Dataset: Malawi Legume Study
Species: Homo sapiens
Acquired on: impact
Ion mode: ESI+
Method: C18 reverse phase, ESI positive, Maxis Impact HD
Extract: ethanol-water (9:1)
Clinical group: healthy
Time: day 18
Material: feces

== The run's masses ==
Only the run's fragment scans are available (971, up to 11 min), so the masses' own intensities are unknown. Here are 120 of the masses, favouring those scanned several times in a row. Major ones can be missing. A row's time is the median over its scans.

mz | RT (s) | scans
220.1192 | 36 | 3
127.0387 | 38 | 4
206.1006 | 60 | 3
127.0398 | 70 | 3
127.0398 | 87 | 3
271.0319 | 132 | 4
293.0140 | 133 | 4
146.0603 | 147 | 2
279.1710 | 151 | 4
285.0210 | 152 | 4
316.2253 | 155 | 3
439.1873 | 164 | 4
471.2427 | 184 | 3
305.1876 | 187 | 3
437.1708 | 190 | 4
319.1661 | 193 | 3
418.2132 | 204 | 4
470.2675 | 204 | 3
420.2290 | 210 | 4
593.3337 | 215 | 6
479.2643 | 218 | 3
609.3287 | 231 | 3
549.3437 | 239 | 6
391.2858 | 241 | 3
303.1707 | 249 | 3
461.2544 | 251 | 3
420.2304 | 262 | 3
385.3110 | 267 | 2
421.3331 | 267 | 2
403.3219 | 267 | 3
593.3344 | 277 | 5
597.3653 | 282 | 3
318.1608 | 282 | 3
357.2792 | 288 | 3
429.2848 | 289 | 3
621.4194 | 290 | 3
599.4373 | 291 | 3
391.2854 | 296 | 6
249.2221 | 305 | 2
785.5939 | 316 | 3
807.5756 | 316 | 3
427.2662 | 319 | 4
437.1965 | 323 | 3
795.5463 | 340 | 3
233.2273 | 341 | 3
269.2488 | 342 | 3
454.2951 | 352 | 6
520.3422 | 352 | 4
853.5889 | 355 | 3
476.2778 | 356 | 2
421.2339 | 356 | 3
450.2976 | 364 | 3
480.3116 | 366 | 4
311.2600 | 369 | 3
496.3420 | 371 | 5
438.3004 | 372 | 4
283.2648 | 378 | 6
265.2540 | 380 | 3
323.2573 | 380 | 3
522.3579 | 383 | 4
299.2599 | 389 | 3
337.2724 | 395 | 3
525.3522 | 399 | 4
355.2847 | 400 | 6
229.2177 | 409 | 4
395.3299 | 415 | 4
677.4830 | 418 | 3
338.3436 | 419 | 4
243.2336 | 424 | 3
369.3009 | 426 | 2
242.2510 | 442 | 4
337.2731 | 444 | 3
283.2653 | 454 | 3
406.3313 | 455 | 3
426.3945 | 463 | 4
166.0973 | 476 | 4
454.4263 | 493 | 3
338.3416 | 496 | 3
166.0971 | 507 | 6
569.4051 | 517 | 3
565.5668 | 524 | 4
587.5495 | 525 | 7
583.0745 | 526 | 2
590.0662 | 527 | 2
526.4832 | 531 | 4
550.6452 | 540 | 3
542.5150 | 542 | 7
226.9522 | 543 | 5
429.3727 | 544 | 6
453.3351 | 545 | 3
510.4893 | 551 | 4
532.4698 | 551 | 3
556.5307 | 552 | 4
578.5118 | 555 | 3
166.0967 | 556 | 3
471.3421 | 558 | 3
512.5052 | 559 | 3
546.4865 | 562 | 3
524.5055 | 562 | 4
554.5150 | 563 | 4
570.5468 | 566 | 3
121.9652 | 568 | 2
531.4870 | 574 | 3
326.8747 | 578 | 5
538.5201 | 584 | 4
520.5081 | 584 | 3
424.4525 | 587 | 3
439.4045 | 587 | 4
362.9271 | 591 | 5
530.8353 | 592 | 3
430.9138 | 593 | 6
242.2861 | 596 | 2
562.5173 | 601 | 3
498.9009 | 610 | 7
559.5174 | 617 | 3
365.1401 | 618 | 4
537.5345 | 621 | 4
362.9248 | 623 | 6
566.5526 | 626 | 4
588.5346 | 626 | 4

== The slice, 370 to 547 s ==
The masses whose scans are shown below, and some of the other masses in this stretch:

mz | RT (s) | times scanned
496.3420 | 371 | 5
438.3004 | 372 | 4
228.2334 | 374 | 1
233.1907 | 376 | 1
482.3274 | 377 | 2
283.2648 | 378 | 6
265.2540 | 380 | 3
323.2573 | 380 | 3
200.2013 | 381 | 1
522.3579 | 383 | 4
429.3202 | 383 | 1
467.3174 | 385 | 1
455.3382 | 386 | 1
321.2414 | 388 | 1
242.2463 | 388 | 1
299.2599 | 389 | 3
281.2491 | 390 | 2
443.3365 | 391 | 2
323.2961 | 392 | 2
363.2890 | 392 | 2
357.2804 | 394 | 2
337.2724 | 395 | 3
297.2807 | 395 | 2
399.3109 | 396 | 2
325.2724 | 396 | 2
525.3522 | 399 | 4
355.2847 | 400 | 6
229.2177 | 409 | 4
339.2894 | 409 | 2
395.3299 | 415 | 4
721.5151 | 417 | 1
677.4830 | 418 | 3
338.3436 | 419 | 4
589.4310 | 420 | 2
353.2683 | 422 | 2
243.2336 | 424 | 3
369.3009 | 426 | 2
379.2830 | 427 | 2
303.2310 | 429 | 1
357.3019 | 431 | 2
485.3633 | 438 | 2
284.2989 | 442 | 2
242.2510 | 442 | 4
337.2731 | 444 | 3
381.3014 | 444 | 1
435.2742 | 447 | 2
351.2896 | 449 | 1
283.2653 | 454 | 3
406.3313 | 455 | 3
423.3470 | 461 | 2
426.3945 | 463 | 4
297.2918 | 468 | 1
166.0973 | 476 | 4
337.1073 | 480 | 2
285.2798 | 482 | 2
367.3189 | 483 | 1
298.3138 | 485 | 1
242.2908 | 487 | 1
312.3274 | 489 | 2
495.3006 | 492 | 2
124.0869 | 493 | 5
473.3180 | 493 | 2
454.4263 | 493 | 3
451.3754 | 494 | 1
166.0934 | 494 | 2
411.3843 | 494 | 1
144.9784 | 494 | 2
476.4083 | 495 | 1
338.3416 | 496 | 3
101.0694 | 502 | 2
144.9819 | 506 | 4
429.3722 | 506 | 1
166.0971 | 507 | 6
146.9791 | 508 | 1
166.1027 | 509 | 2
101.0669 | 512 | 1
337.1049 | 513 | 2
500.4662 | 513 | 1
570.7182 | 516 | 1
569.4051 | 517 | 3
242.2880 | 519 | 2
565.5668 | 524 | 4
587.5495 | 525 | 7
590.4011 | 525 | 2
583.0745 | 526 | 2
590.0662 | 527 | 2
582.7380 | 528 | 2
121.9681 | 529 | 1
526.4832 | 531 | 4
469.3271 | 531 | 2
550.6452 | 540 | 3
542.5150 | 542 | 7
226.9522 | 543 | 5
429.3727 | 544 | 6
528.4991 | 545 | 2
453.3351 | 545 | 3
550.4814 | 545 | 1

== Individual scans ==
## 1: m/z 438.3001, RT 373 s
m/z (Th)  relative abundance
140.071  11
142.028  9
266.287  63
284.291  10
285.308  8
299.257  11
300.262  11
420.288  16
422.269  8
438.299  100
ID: Composition C21H45NO6P+; not identified further. This scan alone may not settle the call.

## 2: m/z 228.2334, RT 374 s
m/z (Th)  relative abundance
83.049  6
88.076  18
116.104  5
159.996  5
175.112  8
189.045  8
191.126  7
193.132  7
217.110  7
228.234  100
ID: Tentative composition C14H30NO+. This scan alone may not settle the call.

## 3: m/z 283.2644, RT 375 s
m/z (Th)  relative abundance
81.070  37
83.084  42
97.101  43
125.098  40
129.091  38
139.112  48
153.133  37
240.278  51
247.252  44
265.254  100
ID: Composition C18H35O2+; not identified further. Much of the strong signal is not assigned to this ion.

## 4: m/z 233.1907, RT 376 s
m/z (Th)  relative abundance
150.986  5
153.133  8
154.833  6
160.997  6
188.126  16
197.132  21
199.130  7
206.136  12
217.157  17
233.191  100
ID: Tentative composition C16H25O+. This scan alone may not settle the call.

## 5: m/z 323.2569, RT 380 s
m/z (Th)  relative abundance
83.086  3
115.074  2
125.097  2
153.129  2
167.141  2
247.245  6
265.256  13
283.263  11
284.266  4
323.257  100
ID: Composition C20H35O3+; not identified further. This scan alone may not settle the call.

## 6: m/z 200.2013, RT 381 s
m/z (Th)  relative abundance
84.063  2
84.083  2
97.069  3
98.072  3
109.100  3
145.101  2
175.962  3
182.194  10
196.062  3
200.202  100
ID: Tentative composition C12H26NO+.

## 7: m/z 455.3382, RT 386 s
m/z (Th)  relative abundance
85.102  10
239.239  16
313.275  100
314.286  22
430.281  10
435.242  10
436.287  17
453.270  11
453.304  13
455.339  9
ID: Tentative composition C24H48NaO6+. This scan alone may not settle the call. (p = 0.67).
Peak formulas, by exact mass:
- 85.102: C6H13+
- 313.275: C19H37O3+ loss of C5H11NaO3
- 455.339: C24H48NaO6+ (precursor)

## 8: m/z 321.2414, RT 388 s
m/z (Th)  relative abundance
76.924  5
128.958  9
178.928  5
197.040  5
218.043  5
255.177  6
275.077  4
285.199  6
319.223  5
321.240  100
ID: Tentative composition C20H33O3+. This scan alone may not settle the call.

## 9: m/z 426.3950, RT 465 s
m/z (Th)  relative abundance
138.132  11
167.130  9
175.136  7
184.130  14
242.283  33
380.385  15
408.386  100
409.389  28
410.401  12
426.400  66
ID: Precursor loses H2O to 408.386. Formula candidates: C26H52NO3+, score 0.92. The first would be C26H51NO3 as [M+H]+. Under C26H52NO3+: peaks explained: 408.386 C26H50NO2+, 242.283 C16H36N+.

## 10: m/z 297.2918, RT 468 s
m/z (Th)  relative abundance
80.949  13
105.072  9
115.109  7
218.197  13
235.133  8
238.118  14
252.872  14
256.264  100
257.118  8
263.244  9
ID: Tentative composition C18H37N2O+. This scan alone may not settle the call. (p = 0.86).
Peak formulas, by exact mass:
- 256.264: C16H34NO+ loss of C2H3N

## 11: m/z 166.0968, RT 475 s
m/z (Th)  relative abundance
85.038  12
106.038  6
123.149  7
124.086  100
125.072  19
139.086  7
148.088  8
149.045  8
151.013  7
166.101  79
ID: Precursor loses C2H2O to 124.086. Formula candidates: C8H12N3O+, score 0.73. The first would be C8H11N3O as [M+H]+. Under C8H12N3O+: assigned product ions: 148.088 C8H10N3+, 139.086 C7H11N2O+, 125.072 C6H9N2O+, 124.086 C6H10N3+.

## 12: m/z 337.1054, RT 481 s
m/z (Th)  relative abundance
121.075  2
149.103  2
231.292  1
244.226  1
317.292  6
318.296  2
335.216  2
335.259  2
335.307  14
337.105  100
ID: Tentative composition C18H18NaO5+. This scan alone may not settle the call.

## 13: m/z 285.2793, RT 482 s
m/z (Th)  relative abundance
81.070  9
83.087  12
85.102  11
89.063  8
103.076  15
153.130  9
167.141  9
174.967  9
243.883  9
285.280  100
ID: Composition C18H37O2+; not identified further.

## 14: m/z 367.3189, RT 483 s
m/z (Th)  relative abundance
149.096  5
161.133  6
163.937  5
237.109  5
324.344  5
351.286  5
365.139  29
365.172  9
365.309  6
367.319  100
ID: Tentative composition C21H44NaO3+. This scan alone may not settle the call.

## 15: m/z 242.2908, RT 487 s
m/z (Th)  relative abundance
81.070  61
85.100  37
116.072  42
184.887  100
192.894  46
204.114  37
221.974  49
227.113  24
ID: No annotation.

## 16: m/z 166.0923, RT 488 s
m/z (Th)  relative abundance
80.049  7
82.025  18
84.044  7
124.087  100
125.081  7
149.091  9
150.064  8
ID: By mass alone: 149.091 C5H13N2O3+.

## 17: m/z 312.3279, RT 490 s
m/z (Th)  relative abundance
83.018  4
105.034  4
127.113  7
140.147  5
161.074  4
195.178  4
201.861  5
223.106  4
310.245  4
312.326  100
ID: Tentative composition C20H42NO+. This scan alone may not settle the call.

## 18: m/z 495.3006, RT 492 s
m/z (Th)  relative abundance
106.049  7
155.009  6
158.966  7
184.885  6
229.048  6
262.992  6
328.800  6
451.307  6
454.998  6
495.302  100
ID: Composition C29H45NaO3P+; not identified further. This ion alone may not settle the call.

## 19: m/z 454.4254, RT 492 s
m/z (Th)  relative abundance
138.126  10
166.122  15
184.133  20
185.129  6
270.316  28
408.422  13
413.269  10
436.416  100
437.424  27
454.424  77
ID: Tentatively 10-(octadecylamino)-10-oxodecanoic acid, CCCCCCCCCCCCCCCCCCNC(=O)CCCCCCCCC(=O)O or a related isomer (C28H55NO3, [M+H]+). (p = 0.63). Likely class: Fatty Acyls.
Peak formulas, by exact mass:
- 166.122: C10H16NO+
- 184.133: C10H18NO2+
- 270.316: C18H40N+ loss of C10H16O3
- 408.422: C27H54NO+ loss of CH2O2
- 436.416: C28H54NO2+ loss of H2O
- 454.424: C28H56NO3+ (precursor)

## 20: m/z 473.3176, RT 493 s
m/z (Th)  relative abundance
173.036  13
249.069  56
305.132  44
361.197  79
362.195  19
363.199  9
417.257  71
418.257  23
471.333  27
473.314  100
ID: C29H46O3P+; most likely C29H45O3P as [M+H]+. No structure assigned. (p = 0.74). Likely class: Benzene and substituted derivatives. This scan alone may not settle the call.
Chance of each structure for C29H45O3P [M+H]+:
- bis(2,4-ditert-butylphenyl) methyl phosphite, COP(Oc1ccc(C(C)(C)C)cc1C(C)(C)C)Oc1ccc(C(C)(C)C)cc1C(C)(C)C 17%
- CC(C)(C)c1ccc(OP(C)(=O)Oc2ccc(C(C)(C)C)cc2C(C)(C)C)c(C(C)(C)C)c1 15%
- other 68%
Peak formulas, by exact mass:
- 173.036: C7H10O3P+
- 305.132: C17H22O3P+ loss of C12H24
- 417.257: C25H38O3P+ loss of C4H8
- 473.314: C29H46O3P+ (precursor)

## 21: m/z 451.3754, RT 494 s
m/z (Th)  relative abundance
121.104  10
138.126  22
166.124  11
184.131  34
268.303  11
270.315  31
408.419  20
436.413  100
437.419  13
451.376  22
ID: Composition C26H52NaO4+; not identified further. This ion alone may not settle the call. Much of the strong signal is not assigned to this ion.

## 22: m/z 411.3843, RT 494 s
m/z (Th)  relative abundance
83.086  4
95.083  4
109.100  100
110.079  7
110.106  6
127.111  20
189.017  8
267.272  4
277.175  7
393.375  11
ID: Composition C26H51O3+; not identified further. This scan alone may not settle the call. (p = 0.94).
Peak formulas, by exact mass:
- 83.086: C6H11+
- 109.100: C8H13+
- 127.111: C8H15O+
- 393.375: C26H49O2+ loss of H2O

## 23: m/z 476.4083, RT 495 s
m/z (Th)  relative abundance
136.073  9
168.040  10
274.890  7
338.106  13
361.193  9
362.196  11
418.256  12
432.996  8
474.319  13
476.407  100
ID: Appears at about the same time as scan 19, and the two masses fit one molecule, C28H55NO3, as [M+H]+ there and [M+Na]+ here. The ion is then C28H55NNaO3+.

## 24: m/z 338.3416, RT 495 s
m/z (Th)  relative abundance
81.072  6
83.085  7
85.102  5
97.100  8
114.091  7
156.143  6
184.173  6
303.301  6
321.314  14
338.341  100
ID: Composition C22H44NO+; not identified further. This scan alone may not settle the call.

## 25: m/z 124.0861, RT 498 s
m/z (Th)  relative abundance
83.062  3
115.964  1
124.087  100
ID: Tentative composition C6H10N3+. This scan alone may not settle the call. (p = 0.87).
Peak formulas, by exact mass:
- 83.062: C4H7N2+ loss of C2H3N
- 124.087: C6H10N3+ (precursor)

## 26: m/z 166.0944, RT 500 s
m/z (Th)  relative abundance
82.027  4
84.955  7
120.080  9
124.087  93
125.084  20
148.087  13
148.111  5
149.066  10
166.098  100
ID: Formula candidates: C6H13N3NaO+, score 0.23.

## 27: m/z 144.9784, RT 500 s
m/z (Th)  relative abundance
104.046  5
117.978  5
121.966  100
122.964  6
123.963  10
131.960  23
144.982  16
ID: Likely inorganic or metal-containing ion. (p = 0.80)

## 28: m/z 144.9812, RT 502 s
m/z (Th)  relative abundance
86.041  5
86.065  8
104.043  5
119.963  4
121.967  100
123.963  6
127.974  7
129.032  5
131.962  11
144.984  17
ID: Likely inorganic or metal-containing ion. (p = 0.80)

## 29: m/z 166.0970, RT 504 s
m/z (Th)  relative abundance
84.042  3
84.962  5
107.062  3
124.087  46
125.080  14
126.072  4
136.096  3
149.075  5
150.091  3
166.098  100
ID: C8H12N3O+; most likely C8H11N3O as [M+H]+. No structure assigned. This scan alone may not settle the call. (p = 0.76).
Chance of each structure for C8H11N3O [M+H]+:
- N-(4,6-dimethylpyrimidin-2-yl)acetamide, CC(=O)Nc1nc(C)cc(C)n1 11%
- other 89%
Peak formulas, by exact mass:
- 124.087: C6H10N3+ loss of C2H2O
- 166.098: C8H12N3O+ (precursor)

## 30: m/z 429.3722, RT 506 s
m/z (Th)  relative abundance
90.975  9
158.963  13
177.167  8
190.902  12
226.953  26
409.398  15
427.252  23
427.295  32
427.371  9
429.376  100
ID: Tentative composition C29H49O2+. This scan alone may not settle the call.

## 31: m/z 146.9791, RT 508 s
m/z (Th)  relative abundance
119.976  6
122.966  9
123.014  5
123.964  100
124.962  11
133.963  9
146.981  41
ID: Likely inorganic or metal-containing ion. (p = 0.80)

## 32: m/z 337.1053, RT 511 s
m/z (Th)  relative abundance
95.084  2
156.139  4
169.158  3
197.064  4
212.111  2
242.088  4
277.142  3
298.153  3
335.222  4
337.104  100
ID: Tentative composition C18H18NaO5+. This scan alone may not settle the call.

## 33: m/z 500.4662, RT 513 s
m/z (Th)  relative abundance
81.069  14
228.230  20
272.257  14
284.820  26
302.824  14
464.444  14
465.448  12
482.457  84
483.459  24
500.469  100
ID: Tentative composition C30H62NO4+.

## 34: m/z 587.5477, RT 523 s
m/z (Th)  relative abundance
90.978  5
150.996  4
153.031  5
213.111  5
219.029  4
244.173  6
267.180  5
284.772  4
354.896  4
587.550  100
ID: Tentative composition C36H72N2NaO2+. This ion alone may not settle the call.

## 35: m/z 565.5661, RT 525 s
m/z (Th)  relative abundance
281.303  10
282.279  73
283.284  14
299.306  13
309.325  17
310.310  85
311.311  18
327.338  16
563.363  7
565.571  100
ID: Tentatively N-[2-(hexadecanoylamino)ethyl]octadecanamide, CCCCCCCCCCCCCCCCCC(=O)NCCNC(=O)CCCCCCCCCCCCCCC or a related isomer (C36H72N2O2, [M+H]+). This scan alone may not settle the call. (p = 0.69).
Peak formulas, by exact mass:
- 282.279: C18H36NO+
- 299.306: C18H39N2O+
- 309.325: C20H41N2+
- 310.310: C20H40NO+
- 327.338: C20H43N2O+
- 565.571: C36H73N2O2+ (precursor)

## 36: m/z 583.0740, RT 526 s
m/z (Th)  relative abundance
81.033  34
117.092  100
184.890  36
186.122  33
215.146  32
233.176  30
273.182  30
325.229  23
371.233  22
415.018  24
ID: Likely inorganic or metal-containing ion. This scan alone may not settle the call. (p = 0.78)

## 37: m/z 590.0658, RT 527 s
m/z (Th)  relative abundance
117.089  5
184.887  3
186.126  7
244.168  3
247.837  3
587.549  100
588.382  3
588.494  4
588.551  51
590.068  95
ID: Likely inorganic or metal-containing ion. This scan alone may not settle the call. (p = 0.78)

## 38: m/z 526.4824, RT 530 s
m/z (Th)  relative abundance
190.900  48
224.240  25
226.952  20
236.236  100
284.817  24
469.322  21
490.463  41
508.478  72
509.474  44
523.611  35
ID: Composition C32H64NO4+; not identified further. Much of the strong signal is not assigned to this ion.

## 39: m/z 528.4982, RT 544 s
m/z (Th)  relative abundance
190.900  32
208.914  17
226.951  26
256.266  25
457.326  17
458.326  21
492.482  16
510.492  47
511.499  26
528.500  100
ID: Probably Cer 32:0;O3, C32H65NO4, as [M+H]+.

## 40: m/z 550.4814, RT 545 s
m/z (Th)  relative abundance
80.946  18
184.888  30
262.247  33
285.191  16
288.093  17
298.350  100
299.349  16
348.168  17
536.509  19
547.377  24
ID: Appears at about the same time as scan 39, and the two masses fit one molecule, C32H65NO4, as [M+H]+ there and [M+Na]+ here. So this ion is probably C32H65NNaO4+.

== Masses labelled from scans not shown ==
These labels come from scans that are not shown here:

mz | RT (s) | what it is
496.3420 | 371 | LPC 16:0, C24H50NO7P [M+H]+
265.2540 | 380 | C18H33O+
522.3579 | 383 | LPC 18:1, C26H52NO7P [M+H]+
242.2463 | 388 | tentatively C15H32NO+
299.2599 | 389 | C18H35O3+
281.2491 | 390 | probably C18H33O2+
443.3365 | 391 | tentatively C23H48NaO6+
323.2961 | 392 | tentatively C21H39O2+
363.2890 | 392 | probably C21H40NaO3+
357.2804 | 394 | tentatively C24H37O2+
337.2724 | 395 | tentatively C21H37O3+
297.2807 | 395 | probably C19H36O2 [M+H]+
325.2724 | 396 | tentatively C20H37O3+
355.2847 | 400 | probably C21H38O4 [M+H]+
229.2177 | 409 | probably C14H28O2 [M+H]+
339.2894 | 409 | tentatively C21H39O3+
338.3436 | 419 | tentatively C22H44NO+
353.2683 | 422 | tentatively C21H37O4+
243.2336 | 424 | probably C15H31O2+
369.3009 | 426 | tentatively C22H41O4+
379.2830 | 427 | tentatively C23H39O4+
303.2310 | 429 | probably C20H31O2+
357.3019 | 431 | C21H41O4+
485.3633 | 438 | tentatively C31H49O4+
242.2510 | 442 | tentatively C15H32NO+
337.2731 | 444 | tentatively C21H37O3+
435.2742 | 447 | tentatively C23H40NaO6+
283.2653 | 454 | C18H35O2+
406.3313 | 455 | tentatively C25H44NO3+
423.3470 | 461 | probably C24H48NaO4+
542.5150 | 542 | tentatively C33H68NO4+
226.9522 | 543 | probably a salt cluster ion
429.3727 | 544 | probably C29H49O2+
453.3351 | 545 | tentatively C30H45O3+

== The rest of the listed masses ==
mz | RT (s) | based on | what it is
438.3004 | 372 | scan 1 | probably C21H45NO6P+
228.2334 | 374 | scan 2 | tentatively C14H30NO+
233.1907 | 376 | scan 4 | tentatively C16H25O+
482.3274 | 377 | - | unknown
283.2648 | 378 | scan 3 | probably C18H35O2+ (the spectrum may be mixed)
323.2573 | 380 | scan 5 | probably C20H35O3+
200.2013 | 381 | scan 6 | tentatively C12H26NO+
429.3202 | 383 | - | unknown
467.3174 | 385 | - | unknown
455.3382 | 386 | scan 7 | tentatively C24H48NaO6+
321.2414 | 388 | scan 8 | tentatively C20H33O3+
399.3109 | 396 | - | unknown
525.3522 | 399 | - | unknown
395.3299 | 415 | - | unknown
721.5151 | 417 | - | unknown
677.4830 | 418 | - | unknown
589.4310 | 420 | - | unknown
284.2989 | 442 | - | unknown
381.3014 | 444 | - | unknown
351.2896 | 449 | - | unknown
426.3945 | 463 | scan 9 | unknown
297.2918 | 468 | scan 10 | tentatively C18H37N2O+
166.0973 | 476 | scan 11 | unknown
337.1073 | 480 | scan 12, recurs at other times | tentatively C18H18NaO5+ (perhaps background, or a peak's tail)
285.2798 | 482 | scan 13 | probably C18H37O2+
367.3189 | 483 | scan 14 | tentatively C21H44NaO3+
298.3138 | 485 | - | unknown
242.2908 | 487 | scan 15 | unknown
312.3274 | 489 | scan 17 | tentatively C20H42NO+
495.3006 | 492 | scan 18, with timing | probably [M+Na]+ of the molecule that gives 473.3180 (C29H45O3P)
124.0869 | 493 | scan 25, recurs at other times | tentatively C6H10N3+ (perhaps background, or a peak's tail)
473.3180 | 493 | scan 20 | probably C29H45O3P [M+H]+
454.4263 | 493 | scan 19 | tentatively 10-(octadecylamino)-10-oxodecanoic acid or an isomer, C28H55NO3 [M+H]+, usually a lab contaminant
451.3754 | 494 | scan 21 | probably C26H52NaO4+ (the spectrum may be mixed)
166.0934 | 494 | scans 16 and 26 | unknown
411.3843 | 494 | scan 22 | probably C26H51O3+
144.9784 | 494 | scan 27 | probably an inorganic or metal-containing ion
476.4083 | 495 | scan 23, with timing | probably [M+Na]+ of the molecule that gives 454.4263 (tentatively 10-(octadecylamino)-10-oxodecanoic acid or an isomer), usually a lab contaminant
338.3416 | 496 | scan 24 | probably C22H44NO+
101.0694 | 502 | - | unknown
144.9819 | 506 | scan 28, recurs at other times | probably an inorganic or metal-containing ion (perhaps background, or a peak's tail)
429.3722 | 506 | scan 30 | tentatively C29H49O2+
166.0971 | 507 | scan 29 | probably C8H11N3O [M+H]+
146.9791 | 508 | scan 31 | probably an inorganic or metal-containing ion
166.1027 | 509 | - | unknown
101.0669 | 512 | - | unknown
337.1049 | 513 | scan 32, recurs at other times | tentatively C18H18NaO5+ (perhaps background, or a peak's tail)
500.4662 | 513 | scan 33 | tentatively C30H62NO4+
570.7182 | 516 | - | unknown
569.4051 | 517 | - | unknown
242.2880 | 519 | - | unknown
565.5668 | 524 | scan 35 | tentatively N-[2-(hexadecanoylamino)ethyl]octadecanamide or an isomer, C36H72N2O2 [M+H]+, usually a lab contaminant
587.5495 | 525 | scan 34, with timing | probably [M+Na]+ of the molecule that gives 565.5668 (tentatively N-[2-(hexadecanoylamino)ethyl]octadecanamide or an isomer), usually a lab contaminant
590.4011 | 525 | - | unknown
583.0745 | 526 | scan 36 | probably an inorganic or metal-containing ion
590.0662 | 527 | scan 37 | probably an inorganic or metal-containing ion
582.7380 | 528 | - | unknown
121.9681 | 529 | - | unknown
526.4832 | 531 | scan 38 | probably C32H64NO4+ (the spectrum may be mixed)
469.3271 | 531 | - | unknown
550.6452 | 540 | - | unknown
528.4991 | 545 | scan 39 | likely Cer 32:0;O3, C32H65NO4 [M+H]+
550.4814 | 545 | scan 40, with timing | probably [M+Na]+ of the molecule that gives 528.4991 (likely Cer 32:0;O3)

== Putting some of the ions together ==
- At 493 s, 2 masses probably come from one molecule, C29H45O3P: 473.3180 [M+H]+ and 495.3006 [M+Na]+.
- At 493 s, 2 masses probably come from one molecule, tentatively 10-(octadecylamino)-10-oxodecanoic acid or an isomer (C28H55NO3), usually a lab contaminant: 454.4263 [M+H]+ and 476.4083 [M+Na]+.
- At 524 s, 2 masses probably come from one molecule, tentatively N-[2-(hexadecanoylamino)ethyl]octadecanamide or an isomer (C36H72N2O2), usually a lab contaminant: 565.5668 [M+H]+ and 587.5495 [M+Na]+.
- At 545 s, 2 masses probably come from one molecule, likely Cer 32:0;O3 (C32H65NO4): 528.4991 [M+H]+ and 550.4814 [M+Na]+.